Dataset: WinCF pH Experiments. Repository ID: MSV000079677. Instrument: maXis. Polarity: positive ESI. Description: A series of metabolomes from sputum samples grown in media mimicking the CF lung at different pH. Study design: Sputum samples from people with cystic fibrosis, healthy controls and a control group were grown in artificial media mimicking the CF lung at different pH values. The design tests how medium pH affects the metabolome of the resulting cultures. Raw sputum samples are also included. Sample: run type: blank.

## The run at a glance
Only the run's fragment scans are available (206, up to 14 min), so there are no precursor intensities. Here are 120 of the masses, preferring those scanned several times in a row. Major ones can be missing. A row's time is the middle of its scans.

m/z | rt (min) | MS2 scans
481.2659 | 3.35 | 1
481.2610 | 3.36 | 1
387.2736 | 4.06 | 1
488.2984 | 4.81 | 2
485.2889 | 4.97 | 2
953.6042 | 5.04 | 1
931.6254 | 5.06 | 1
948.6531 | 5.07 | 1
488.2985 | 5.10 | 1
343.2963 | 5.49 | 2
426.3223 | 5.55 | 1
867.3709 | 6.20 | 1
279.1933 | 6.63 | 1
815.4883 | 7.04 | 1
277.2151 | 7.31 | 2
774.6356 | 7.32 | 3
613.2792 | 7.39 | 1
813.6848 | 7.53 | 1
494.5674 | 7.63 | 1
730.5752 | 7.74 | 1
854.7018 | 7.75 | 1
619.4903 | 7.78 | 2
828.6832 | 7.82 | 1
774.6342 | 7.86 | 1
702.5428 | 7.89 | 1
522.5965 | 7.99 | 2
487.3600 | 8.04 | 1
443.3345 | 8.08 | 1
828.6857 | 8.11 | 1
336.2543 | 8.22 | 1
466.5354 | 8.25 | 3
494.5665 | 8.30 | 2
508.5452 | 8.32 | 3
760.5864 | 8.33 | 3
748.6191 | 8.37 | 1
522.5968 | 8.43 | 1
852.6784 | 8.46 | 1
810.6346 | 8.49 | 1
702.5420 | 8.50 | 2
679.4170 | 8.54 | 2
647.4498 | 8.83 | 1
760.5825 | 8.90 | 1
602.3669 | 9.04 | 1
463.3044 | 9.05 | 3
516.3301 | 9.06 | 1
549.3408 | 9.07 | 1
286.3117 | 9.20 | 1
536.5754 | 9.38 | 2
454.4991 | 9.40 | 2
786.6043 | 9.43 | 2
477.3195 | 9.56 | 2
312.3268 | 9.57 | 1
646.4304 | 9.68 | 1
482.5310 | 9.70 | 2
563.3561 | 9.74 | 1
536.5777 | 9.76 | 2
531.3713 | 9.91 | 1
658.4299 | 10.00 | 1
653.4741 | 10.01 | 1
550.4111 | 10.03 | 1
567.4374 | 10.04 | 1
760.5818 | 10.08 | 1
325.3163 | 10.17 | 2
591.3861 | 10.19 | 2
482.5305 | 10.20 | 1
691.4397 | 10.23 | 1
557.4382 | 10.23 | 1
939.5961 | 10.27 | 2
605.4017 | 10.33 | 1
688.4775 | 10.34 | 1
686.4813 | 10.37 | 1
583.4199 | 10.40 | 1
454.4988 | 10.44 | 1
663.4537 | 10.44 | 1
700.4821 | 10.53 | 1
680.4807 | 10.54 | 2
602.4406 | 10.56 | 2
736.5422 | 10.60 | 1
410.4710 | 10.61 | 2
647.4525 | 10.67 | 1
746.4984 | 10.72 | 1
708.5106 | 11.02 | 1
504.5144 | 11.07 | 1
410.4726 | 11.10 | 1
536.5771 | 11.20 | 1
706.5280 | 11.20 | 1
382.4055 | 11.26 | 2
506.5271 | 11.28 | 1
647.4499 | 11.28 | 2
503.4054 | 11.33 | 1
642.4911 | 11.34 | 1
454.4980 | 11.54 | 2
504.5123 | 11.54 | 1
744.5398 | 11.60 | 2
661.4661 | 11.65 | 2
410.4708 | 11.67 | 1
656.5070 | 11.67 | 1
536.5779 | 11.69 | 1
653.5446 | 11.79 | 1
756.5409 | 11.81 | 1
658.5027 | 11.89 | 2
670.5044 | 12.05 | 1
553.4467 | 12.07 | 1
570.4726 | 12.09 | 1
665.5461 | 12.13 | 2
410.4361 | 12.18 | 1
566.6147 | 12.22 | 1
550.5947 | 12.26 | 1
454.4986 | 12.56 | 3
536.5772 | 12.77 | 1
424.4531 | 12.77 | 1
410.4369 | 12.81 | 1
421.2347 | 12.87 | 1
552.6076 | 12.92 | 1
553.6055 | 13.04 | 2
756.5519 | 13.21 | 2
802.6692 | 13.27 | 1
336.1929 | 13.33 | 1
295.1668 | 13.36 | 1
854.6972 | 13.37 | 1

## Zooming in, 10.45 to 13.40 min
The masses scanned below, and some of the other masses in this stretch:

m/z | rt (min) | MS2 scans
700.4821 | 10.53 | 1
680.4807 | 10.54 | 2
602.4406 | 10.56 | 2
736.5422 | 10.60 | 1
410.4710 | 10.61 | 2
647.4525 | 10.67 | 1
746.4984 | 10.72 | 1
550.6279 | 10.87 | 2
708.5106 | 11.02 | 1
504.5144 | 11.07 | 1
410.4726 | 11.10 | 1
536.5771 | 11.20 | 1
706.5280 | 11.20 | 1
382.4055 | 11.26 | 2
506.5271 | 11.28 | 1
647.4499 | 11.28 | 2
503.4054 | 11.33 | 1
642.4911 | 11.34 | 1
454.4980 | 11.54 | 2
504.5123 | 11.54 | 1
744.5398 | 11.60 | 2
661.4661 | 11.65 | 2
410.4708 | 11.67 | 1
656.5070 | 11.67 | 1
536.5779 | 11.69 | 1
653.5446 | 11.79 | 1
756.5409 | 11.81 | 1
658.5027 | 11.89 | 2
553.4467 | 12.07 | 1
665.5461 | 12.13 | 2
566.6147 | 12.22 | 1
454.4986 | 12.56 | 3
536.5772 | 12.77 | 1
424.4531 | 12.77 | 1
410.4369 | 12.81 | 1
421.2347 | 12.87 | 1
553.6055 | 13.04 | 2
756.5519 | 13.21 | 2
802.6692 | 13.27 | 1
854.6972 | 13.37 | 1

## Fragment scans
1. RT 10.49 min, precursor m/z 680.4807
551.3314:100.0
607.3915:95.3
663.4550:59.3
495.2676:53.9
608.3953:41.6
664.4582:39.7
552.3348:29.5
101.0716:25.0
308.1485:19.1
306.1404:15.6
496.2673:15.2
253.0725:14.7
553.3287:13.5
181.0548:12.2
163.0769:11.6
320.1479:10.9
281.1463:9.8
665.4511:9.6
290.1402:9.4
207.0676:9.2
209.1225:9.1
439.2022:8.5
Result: Tentatively Tris(2,4-di-tert-butylphenyl)phosphate, CC(C)(C)c1ccc(OP(=O)(Oc2ccc(C(C)(C)C)cc2C(C)(C)C)Oc2ccc(C(C)(C)C)cc2C(C)(C)C)c(C(C)(C)C)c1 or a related isomer (C42H63O4P, [M+NH4]+). (p = 0.57).
Assigned peaks:
664.4582: C42H65O4P+•
663.4550: C42H64O4P+
607.3915: C38H56O4P+
553.3287: C33H48NO4P+•
551.3314: C34H48O4P+
495.2676: C30H40O4P+
439.2022: C26H32O4P+
Structure candidates for C42H63O4P [M+NH4]+, most likely first:
Tris(2,4-di-tert-butylphenyl)phosphate, CC(C)(C)c1ccc(OP(=O)(Oc2ccc(C(C)(C)C)cc2C(C)(C)C)Oc2ccc(C(C)(C)C)cc2C(C)(C)C)c(C(C)(C)C)c1 (43%)
not listed (57%)

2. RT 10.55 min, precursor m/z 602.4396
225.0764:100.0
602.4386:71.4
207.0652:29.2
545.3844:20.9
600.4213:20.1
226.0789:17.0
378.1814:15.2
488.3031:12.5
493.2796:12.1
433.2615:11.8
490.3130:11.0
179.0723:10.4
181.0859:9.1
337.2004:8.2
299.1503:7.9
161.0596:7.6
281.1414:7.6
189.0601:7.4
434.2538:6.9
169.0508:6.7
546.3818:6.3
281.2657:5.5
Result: Candidate ion formulas, none certain: C36H60NO6+ 0.19.

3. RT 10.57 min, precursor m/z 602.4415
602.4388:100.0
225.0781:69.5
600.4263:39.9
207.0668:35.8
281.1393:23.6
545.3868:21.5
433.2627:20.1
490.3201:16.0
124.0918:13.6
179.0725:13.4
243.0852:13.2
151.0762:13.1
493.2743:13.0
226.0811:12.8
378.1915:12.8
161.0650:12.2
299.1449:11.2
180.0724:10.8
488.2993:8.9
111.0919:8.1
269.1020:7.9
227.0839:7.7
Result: Ion formula probably C36H60NO6+.

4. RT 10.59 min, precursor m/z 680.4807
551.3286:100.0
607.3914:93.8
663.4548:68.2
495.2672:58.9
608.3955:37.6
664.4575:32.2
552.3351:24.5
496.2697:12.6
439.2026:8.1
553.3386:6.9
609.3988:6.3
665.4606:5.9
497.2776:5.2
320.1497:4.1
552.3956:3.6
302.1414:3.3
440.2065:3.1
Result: [M+NH4]+ of C42H63O4P, probably Tris(2,4-di-tert-butylphenyl)phosphate, CC(C)(C)c1ccc(OP(=O)(Oc2ccc(C(C)(C)C)cc2C(C)(C)C)Oc2ccc(C(C)(C)C)cc2C(C)(C)C)c(C(C)(C)C)c1. (p = 0.80). Likely class: Organic phosphoric acids and derivatives.
Assigned peaks:
663.4548: C42H64O4P+
607.3914: C38H56O4P+
552.3351: C34H49O4P+•
551.3286: C34H48O4P+
497.2776: C30H42O4P+
495.2672: C30H40O4P+
439.2026: C26H32O4P+
Structure candidates for C42H63O4P [M+NH4]+, most likely first:
Tris(2,4-di-tert-butylphenyl)phosphate, CC(C)(C)c1ccc(OP(=O)(Oc2ccc(C(C)(C)C)cc2C(C)(C)C)Oc2ccc(C(C)(C)C)cc2C(C)(C)C)c(C(C)(C)C)c1 (80%)
not listed (20%)

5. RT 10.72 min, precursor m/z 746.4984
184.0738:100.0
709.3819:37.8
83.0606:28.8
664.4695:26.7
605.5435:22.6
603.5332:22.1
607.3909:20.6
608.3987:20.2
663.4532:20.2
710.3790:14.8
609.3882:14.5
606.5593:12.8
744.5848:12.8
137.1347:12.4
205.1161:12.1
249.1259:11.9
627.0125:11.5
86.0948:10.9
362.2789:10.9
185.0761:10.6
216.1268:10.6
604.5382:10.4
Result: Probably PS 33:2, C39H72NO10P, as [M+H]+.

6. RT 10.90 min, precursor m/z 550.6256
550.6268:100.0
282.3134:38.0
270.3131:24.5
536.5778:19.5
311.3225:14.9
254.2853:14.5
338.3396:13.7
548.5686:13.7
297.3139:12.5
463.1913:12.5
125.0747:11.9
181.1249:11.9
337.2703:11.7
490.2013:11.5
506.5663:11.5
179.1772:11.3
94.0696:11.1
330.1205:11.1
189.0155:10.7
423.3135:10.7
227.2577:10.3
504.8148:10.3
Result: Ion formula probably C38H80N+. This scan alone may not settle the call. Much of the strong signal is not assigned to this ion.

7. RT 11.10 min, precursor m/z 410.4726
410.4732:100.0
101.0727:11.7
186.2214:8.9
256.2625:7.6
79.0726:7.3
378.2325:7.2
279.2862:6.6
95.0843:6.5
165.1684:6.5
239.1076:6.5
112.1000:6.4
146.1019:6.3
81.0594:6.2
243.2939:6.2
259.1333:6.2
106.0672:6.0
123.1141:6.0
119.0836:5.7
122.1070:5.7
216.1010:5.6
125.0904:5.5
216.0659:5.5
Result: Ion formula probably C28H60N+.

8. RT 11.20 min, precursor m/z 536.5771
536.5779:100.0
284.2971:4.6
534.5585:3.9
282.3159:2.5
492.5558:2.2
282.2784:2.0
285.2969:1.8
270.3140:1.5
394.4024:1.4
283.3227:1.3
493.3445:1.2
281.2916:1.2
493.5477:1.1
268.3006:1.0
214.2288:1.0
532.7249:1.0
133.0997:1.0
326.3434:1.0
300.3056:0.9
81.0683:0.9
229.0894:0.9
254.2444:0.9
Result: Ion formula probably C36H74NO+.

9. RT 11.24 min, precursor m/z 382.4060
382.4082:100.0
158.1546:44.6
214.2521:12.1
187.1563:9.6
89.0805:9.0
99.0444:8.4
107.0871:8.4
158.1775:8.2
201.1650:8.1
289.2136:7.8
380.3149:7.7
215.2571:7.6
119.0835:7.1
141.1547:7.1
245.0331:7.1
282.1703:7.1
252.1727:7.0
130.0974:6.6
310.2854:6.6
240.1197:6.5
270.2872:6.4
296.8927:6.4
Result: By mass alone: 158.1546 C9H20NO+, 99.0444 C5H7O2+.

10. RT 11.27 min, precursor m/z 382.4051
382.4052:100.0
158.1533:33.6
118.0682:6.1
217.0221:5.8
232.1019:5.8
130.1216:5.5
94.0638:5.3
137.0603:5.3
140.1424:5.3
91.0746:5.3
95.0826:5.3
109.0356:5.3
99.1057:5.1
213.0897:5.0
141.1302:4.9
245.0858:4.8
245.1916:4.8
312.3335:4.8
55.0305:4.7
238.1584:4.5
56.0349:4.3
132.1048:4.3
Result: Ion formula probably C25H52NO+. This scan alone may not settle the call.

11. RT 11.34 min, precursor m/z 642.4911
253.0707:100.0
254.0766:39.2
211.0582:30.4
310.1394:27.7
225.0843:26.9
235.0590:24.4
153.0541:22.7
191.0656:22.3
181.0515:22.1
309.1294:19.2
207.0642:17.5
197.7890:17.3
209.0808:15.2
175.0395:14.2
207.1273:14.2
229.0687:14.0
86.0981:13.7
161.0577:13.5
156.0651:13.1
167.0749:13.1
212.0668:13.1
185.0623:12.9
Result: Ion formula probably C36H68NO8+. This scan alone may not settle the call. (p = 0.60).
Assigned peaks:
310.1394: C16H22O6+•
253.0707: C12H13O6+
235.0590: C12H11O5+
212.0668: C10H12O5+•
209.0808: C11H13O4+
207.0642: C11H11O4+
181.0515: C12H7NO+•
175.0395: C10H7O3+
156.0651: C7H10NO3+
153.0541: C8H9O3+

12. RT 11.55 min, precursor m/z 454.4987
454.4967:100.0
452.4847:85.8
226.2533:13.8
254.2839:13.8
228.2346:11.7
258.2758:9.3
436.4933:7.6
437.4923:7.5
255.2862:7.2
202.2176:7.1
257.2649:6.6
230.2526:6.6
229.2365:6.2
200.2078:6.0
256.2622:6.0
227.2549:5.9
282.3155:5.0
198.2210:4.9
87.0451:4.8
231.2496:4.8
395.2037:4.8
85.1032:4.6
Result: Ion formula probably C30H64NO+.

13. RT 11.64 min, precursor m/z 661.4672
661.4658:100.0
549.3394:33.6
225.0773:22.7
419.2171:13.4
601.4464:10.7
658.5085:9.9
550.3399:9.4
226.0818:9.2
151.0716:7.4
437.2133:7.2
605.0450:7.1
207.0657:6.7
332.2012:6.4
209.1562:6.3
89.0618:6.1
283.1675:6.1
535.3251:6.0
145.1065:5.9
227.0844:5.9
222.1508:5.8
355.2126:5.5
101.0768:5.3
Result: Ion formula probably C37H66NaO8+. This ion alone may not settle the call.

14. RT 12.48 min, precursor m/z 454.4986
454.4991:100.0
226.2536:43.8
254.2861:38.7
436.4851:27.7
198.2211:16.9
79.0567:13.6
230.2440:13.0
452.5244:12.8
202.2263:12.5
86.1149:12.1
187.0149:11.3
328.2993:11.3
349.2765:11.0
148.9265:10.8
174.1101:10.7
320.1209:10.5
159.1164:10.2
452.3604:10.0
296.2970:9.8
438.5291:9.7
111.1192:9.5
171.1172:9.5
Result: Ion formula probably C30H64NO+.

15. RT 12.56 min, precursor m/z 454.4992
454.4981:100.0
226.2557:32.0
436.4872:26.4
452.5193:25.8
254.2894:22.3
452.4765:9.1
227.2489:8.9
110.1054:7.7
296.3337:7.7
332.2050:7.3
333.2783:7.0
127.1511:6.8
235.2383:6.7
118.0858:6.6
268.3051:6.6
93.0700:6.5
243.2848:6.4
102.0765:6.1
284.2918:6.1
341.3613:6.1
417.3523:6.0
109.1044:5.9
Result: Ion formula probably C30H64NO+. This scan alone may not settle the call.

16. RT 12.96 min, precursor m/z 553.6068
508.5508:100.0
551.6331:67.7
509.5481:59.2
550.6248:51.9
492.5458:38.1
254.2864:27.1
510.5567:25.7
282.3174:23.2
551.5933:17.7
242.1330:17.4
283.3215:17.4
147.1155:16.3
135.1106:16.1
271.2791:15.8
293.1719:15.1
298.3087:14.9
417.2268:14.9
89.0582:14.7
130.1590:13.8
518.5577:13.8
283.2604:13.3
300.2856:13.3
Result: Losses from the precursor: C2H7N to 508.5508. By mass alone: 130.1590 C8H20N+.

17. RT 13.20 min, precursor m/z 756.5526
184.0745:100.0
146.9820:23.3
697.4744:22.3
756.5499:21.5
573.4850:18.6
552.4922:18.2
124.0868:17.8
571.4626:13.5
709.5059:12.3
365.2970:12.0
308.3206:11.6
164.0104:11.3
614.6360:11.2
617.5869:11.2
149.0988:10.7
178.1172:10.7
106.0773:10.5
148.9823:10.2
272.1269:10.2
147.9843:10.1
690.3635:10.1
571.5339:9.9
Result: Probably PC 34:3, C42H78NO8P, as [M+H]+. (p = 0.74).
Assigned peaks:
756.5499: precursor
709.5059: C40H72NO7P+•
617.5869: C41H77O3+
573.4850: C37H65O4+
571.4626: C36H61NO4+•
164.0104: C4H7NO4P+

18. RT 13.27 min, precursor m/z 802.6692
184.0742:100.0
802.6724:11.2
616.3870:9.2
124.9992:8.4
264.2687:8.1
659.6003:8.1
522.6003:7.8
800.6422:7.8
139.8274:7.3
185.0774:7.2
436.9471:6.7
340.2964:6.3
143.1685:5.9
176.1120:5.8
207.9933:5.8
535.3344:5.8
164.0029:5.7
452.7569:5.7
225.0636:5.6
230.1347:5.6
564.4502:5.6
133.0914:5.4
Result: [M+H]+ of PC O-38:1, C46H92NO7P (rule-based lipid annotation). Sum composition; the individual chains are not resolved.
Assigned peaks:
802.6724: precursor
659.6003: C43H79O4+
264.2687: C18H34N+
184.0742: C5H15NO4P+
124.9992: C2H6O4P+

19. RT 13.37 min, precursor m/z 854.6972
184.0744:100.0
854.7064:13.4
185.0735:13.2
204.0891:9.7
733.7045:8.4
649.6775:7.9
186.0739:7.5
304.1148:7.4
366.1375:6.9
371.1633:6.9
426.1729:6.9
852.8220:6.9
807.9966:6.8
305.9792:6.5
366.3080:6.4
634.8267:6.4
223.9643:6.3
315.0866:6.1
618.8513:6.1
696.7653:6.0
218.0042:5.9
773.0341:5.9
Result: [M+H]+ of PC O-42:3, C50H96NO7P (rule-based lipid annotation). Only the total of carbons and double bonds is known.
Assigned peaks:
854.7064: precursor
733.7045: C48H93O4+

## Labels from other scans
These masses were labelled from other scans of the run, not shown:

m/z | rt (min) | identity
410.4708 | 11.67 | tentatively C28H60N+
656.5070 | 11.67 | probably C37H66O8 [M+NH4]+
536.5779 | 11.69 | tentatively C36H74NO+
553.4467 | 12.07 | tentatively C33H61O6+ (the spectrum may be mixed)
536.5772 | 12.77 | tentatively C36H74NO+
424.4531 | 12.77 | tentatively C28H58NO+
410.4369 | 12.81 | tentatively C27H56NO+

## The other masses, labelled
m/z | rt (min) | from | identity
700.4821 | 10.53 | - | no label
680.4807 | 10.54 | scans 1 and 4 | likely Tris(2,4-di-tert-butylphenyl)phosphate, C42H63O4P [M+NH4]+, usually a lab contaminant
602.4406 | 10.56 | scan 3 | tentatively C36H60NO6+
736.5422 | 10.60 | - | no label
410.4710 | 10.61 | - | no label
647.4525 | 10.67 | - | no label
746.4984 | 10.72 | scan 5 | likely PS 33:2, C39H72NO10P [M+H]+
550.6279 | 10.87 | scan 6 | tentatively C38H80N+ (the spectrum may be mixed)
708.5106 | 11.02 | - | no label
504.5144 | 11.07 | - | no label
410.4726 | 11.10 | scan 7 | tentatively C28H60N+
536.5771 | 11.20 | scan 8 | tentatively C36H74NO+
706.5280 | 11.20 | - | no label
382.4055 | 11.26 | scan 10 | tentatively C25H52NO+
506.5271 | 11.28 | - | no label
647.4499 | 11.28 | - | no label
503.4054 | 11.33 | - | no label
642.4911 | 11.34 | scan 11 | tentatively C36H68NO8+
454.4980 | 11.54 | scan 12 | tentatively C30H64NO+
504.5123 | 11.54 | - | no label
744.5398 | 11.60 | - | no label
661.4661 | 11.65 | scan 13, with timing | probably [M+Na]+ of the molecule that gives 656.5070 (C37H66O8)
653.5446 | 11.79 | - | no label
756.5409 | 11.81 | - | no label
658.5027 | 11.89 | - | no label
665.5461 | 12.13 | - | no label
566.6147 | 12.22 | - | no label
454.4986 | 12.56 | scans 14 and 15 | tentatively C30H64NO+
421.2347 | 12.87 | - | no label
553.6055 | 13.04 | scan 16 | no label
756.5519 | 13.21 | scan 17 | likely PC 34:3, C42H78NO8P [M+H]+
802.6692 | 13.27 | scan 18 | PC O-38:1, C46H92NO7P [M+H]+
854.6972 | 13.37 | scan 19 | PC O-42:3, C50H96NO7P [M+H]+

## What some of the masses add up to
- At 11.67 min, 2 masses probably come from one molecule, C37H66O8: 656.5070 [M+NH4]+ and 661.4661 [M+Na]+.